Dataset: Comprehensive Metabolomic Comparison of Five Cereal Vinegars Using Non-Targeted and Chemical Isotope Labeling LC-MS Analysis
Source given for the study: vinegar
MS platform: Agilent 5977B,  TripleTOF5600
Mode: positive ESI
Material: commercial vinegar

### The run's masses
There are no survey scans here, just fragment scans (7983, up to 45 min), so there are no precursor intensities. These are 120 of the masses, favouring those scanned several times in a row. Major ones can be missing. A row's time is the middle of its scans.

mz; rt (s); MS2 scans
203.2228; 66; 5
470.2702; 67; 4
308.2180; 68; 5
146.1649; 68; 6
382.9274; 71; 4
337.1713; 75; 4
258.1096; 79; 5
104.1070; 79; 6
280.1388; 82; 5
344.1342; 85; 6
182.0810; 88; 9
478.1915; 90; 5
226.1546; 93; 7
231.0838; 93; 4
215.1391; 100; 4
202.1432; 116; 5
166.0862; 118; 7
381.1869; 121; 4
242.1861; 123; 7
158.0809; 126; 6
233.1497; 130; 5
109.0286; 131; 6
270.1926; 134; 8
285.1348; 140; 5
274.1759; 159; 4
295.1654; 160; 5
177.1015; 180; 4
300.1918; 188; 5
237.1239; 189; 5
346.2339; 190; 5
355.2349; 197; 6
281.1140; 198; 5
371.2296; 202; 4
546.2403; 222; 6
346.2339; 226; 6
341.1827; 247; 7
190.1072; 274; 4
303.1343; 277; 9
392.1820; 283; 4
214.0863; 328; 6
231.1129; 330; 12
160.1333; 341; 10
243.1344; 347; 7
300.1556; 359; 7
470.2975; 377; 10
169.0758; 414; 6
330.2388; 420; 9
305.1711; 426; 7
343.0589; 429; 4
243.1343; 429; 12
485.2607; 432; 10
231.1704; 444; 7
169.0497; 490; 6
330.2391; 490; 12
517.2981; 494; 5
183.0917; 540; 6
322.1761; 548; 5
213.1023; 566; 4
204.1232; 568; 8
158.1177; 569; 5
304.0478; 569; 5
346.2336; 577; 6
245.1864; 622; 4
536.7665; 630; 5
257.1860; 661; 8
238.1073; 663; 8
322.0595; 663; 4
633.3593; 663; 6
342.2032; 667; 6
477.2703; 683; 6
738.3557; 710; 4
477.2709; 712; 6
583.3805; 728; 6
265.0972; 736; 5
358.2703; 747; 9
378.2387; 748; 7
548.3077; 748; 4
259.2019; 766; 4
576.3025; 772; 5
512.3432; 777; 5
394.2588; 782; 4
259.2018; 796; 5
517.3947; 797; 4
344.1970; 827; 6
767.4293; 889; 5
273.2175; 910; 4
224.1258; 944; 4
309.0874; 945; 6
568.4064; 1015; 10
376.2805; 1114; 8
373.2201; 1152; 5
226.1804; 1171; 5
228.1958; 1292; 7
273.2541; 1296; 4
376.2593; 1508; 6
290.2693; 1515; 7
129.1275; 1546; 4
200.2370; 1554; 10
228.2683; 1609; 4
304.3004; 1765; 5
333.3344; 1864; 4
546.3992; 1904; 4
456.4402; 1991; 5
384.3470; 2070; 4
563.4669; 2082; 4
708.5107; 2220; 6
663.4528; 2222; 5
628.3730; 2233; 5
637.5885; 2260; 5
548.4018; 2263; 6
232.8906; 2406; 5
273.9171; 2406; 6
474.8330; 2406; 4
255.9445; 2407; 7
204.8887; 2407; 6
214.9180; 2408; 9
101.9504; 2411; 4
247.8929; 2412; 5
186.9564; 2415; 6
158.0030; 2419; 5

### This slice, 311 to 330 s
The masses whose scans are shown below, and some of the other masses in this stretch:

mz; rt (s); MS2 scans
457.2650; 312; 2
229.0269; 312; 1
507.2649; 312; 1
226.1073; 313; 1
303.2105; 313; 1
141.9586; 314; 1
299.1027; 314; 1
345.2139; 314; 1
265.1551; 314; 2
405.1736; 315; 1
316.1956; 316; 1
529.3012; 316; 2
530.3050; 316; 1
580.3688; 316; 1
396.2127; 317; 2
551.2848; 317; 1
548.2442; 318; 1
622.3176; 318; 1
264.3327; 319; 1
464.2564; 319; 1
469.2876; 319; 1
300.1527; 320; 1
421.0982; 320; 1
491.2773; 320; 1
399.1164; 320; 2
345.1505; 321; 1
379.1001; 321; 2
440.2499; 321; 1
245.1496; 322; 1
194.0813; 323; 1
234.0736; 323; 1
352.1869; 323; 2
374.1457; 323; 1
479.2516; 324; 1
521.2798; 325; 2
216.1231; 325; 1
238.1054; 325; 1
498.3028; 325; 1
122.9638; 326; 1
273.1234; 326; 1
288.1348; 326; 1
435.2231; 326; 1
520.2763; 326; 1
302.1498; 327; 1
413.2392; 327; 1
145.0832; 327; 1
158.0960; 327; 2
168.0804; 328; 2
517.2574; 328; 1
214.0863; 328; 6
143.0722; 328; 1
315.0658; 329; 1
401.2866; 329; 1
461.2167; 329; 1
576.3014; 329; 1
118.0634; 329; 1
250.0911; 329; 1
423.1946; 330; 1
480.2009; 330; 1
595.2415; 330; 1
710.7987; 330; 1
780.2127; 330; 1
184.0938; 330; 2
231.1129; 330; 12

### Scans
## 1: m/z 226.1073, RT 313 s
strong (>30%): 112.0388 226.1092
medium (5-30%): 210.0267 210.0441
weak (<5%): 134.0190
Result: Likely formula C11H15NO4 ([M+H]+, ion C11H16NO4+).
Peak assignments:
- 112.0388 = C5H6NO2+
- 226.1092 = C11H16NO4+ (precursor)

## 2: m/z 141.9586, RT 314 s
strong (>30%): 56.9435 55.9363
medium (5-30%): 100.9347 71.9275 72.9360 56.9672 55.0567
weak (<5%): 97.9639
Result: Reads as inorganic or metal-containing ion.

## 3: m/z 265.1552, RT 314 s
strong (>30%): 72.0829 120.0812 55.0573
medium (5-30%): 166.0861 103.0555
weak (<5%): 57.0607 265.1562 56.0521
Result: Tentative composition C14H21N2O3+. This spectrum alone may not be enough to confirm it. Much of the strong signal is not assigned to this ion.

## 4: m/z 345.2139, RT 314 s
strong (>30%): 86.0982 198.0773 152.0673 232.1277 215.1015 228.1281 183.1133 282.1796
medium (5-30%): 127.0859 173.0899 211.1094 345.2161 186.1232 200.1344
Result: The ion is C15H29N4O5+.

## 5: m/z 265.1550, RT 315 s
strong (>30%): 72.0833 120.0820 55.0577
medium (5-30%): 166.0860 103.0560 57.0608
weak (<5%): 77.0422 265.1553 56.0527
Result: Tentative composition C14H21N2O3+. This spectrum alone may not be enough to confirm it. Much of the strong signal is not assigned to this ion.

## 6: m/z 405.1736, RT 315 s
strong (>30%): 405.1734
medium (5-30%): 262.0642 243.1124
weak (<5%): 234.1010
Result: Likely formula C17H26N4O6 ([M+Na]+, ion C17H26N4NaO6+). Class: Carboxylic acids and derivatives. Another ion of the same compound would help confirm this.

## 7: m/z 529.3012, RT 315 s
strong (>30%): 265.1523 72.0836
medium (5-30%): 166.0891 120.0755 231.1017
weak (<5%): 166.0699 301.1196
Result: The ion is C28H41N4O6+. Class: Carboxylic acids and derivatives.
Peak assignments:
- 231.1017 = C14H15O3+
- 265.1523 = C9H21N4O5+

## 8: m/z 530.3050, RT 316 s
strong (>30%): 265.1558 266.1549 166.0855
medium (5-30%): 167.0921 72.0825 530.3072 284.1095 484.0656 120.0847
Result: The ion is C28H41N4O6+. What was isolated is the M+1 isotope of that ion.

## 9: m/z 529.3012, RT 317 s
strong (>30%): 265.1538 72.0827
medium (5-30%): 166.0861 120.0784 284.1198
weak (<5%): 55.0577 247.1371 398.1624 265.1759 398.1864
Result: The ion is C28H41N4O6+. Class: Carboxylic acids and derivatives.
Peak assignments:
- 166.0861 = C9H12NO2+
- 265.1538 = C14H21N2O3+
- 284.1198 = C19H14N3+

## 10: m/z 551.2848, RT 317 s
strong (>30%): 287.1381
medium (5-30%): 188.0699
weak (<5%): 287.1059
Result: The ion is C28H40N4NaO6+. Another ion of the same compound would help confirm this.

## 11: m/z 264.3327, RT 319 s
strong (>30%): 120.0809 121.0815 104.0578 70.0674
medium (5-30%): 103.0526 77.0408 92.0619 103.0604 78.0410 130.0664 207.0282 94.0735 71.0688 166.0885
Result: Formula: undetermined. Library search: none.

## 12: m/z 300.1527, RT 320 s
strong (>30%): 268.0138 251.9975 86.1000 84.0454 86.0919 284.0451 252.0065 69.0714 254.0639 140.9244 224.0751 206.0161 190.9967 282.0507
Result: Tentative composition C13H22N3O5+. This scan alone may not settle the call. Much of the strong signal is not assigned to this ion.

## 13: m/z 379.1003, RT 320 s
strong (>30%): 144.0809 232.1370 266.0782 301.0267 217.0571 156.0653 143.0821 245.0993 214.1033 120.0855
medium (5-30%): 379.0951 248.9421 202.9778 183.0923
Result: Tentative composition C16H20NaO9+. Another ion of the same compound would help confirm this.

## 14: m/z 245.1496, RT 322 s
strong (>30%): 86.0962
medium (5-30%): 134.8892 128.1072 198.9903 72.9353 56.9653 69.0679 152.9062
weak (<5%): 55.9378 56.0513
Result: Low-mass fragments fit 86.0962 C5H12N+. Often a marker: 86.0962 (leucine or isoleucine immonium); isomers are possible. Tentative formulas, best first: C11H21N2O4+ 0.15. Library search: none.

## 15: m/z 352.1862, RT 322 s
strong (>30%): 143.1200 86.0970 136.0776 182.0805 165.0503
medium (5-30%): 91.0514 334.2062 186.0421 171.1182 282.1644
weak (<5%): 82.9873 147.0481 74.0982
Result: The ion is C17H26N3O5+. This scan alone may not settle the call. Much of the strong signal is not assigned to this ion.

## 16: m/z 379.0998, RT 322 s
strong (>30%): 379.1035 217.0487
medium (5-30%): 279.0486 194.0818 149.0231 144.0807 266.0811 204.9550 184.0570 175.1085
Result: Tentative composition C16H20NaO9+. Another ion of the same compound would help confirm this.
Peak assignments:
- 149.0231 = C8H5O3+
- 175.1085 = C10H16NaO+
- 217.0487 = C10H10NaO4+
- 379.1035 = C16H20NaO9+ (precursor)

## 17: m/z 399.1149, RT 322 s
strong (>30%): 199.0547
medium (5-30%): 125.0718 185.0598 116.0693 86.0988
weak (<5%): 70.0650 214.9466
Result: Low-mass fragments fit 125.0718 C6H9N2O+. Tentative formulas, best first: C16H23N4O4S2+ 0.14. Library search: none.

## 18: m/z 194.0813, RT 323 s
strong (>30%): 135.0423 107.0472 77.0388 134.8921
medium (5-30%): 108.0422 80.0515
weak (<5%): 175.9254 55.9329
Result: Tentative composition C10H12NO3+. This scan alone may not settle the call. Much of the strong signal is not assigned to this ion.

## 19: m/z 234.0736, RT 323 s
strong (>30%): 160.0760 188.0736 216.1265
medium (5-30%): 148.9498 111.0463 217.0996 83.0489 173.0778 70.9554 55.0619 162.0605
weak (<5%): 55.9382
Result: Tentative composition C10H13NNaO4+. Another ion of the same compound would help confirm this. Much of the strong signal is not assigned to this ion.

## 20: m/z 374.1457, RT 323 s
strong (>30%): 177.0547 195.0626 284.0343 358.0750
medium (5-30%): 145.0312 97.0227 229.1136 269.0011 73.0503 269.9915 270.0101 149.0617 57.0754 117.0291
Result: Tentative composition C16H24NO9+. Much of the strong signal is not assigned to this ion.

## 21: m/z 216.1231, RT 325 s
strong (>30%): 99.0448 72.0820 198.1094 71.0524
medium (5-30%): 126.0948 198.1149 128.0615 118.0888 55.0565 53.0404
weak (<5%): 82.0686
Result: Tentative composition C10H18NO4+. This spectrum alone may not be enough to confirm it.
Structure candidates for C10H17NO4 [M+H]+, most likely first:
- 3-methyl-2-(4-oxopentanoylamino)butanoic acid, CC(=O)CCC(=O)NC(C(=O)O)C(C)C: 0.34
- something else: 0.66
Peak assignments:
- 72.0820 = C4H10N+
- 99.0448 = C5H7O2+
- 128.0615 = C10H8+•

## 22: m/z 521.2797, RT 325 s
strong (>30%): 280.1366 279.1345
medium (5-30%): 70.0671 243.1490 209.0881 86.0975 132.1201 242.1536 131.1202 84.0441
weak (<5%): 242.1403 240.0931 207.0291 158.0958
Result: The ion is C25H38N5O7+. What was isolated is the M+1 isotope of that ion.

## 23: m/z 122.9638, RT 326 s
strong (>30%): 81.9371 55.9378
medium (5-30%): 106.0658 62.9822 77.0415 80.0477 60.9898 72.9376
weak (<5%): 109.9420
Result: Reads as inorganic or metal-containing ion.

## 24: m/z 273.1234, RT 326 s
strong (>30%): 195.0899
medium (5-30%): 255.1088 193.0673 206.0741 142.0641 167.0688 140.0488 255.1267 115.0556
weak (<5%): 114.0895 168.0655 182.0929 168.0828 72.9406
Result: Tentative formulas, best first: C15H17N2O3+ 0.66. The first would be C15H16N2O3 as [M+H]+. Under C15H17N2O3+: assigned ions: 140.0488 C10H6N+, 115.0556 C9H7+. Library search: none.

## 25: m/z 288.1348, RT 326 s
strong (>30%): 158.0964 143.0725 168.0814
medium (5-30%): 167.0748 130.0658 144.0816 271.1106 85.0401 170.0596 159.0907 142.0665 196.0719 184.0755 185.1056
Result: The ion is C15H18N3O3+. Class: Carboxylic acids and derivatives.
Peak assignments:
- 85.0401 = C3H5N2O+
- 130.0658 = C9H8N+
- 142.0665 = C10H8N+
- 143.0725 = C10H9N+•
- 144.0816 = C10H10N+
- 158.0964 = C11H12N+
- 168.0814 = C12H10N+
- 170.0596 = C11H8NO+
- 184.0755 = C12H10NO+
- 196.0719 = C8H10N3O3+

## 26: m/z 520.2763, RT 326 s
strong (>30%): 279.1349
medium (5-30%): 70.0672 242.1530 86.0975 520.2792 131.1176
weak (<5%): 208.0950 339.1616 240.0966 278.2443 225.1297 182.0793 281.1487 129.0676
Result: Likely formula C25H37N5O7 ([M+H]+, ion C25H38N5O7+).
Structure candidates for C25H37N5O7 [M+H]+, most likely first:
- CC(C)CC(N)C(=O)NC(CCC(N)=O)C(=O)N1CCCC1C(=O)NC(Cc1ccc(O)cc1)C(=O)O (in silico): 0.06
- CCC(C)C(N)C(=O)NC(CCC(N)=O)C(=O)N1CCCC1C(=O)NC(Cc1ccc(O)cc1)C(=O)O (in silico): 0.04
- something else: 0.90
Peak assignments:
- 86.0975 = C5H12N+
- 131.1176 = C6H15N2O+
- 240.0966 = C10H14N3O4+
- 279.1349 = C14H19N2O4+
- 339.1616 = C21H23O4+
- 520.2792 = C25H38N5O7+ (precursor)

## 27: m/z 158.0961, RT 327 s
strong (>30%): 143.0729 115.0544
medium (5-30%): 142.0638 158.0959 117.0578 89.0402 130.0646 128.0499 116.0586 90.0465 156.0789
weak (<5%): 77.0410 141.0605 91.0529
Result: The ion is C11H12N+. May be an in-source fragment.
Peak assignments:
- 115.0544 = C9H7+
- 117.0578 = C8H7N+•
- 128.0499 = C9H6N+
- 130.0646 = C9H8N+
- 143.0729 = C10H9N+•
- 158.0959 = C11H12N+ (precursor)

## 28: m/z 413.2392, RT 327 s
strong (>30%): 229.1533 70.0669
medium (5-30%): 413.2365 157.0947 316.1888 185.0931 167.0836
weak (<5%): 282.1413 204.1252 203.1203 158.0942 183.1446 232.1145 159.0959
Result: The ion is C19H33N4O6+. Another ion of the same compound would help confirm this.

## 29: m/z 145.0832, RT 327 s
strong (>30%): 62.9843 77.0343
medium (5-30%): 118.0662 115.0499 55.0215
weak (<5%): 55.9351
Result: Low-mass fragments fit 115.0499 C4H7N2O2+. Formula: undetermined. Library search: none.

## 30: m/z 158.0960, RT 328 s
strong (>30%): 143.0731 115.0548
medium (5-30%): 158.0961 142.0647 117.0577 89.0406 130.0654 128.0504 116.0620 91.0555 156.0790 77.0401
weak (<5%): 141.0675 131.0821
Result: The ion is C11H12N+. May be an in-source fragment.
Peak assignments:
- 91.0555 = C7H7+
- 115.0548 = C9H7+
- 117.0577 = C8H7N+•
- 128.0504 = C9H6N+
- 130.0654 = C9H8N+
- 142.0647 = C10H8N+
- 143.0731 = C10H9N+•
- 158.0961 = C11H12N+ (precursor)

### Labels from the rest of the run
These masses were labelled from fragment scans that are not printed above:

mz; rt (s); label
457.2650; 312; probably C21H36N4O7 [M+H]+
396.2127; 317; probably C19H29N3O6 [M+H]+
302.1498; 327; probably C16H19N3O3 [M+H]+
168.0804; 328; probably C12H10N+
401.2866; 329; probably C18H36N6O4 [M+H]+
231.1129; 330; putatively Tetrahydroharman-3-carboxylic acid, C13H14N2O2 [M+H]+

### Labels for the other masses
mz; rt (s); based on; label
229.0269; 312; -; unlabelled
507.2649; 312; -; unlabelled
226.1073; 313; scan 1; probably C11H15NO4 [M+H]+
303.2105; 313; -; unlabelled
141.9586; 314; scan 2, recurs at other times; probably an inorganic or metal-containing ion (perhaps background, or a peak's tail)
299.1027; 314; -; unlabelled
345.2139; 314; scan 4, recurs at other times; probably C15H29N4O5+ (perhaps background, or a peak's tail)
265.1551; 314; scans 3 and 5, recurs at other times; tentatively C14H21N2O3+ (the spectrum may be mixed) (perhaps background, or a peak's tail)
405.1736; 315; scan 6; probably C17H26N4O6 [M+Na]+
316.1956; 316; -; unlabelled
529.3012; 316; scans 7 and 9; C28H41N4O6+
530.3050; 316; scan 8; perhaps an isotope peak of C28H41N4O6+
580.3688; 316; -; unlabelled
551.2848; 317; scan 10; probably C28H40N4NaO6+
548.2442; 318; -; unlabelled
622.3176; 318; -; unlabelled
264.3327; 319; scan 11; unlabelled
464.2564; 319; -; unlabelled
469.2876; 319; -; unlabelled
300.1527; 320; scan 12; tentatively C13H22N3O5+ (the spectrum may be mixed)
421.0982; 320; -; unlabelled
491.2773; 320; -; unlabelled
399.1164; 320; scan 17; unlabelled
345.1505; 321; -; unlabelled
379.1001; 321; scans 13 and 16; tentatively C16H20NaO9+
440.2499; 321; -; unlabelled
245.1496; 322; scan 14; unlabelled
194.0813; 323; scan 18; tentatively C10H12NO3+ (the spectrum may be mixed)
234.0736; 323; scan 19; tentatively C10H13NNaO4+ (the spectrum may be mixed)
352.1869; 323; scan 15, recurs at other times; probably C17H26N3O5+ (the spectrum may be mixed) (perhaps background, or a peak's tail)
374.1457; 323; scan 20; tentatively C16H24NO9+ (the spectrum may be mixed)
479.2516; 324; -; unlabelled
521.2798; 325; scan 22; perhaps an isotope peak of C25H38N5O7+
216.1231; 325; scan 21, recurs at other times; tentatively C10H18NO4+ (perhaps background, or a peak's tail)
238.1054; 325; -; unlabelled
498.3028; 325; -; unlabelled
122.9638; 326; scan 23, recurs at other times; probably an inorganic or metal-containing ion (perhaps background, or a peak's tail)
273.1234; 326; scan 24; unlabelled
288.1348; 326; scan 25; C15H18N3O3+
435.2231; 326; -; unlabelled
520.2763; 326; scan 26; probably C25H37N5O7 [M+H]+
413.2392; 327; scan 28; probably C19H33N4O6+
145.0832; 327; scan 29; unlabelled
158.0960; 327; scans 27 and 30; C11H12N+
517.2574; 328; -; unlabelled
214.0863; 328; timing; probably [M+H-NH3]+ of the molecule that gives 231.1129 (putatively Tetrahydroharman-3-carboxylic acid)
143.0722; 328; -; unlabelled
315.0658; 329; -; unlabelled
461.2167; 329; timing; probably [2M+H]+ of the molecule that gives 231.1129 (putatively Tetrahydroharman-3-carboxylic acid)
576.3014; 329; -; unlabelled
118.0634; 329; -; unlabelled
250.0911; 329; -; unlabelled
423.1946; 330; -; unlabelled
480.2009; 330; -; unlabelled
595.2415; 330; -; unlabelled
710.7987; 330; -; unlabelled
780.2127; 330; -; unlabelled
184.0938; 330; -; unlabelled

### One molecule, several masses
- At 330 s, 3 masses probably come from one molecule, putatively Tetrahydroharman-3-carboxylic acid (C13H14N2O2): 231.1129 [M+H]+, 461.2167 [2M+H]+ and 214.0863 [M+H-NH3]+.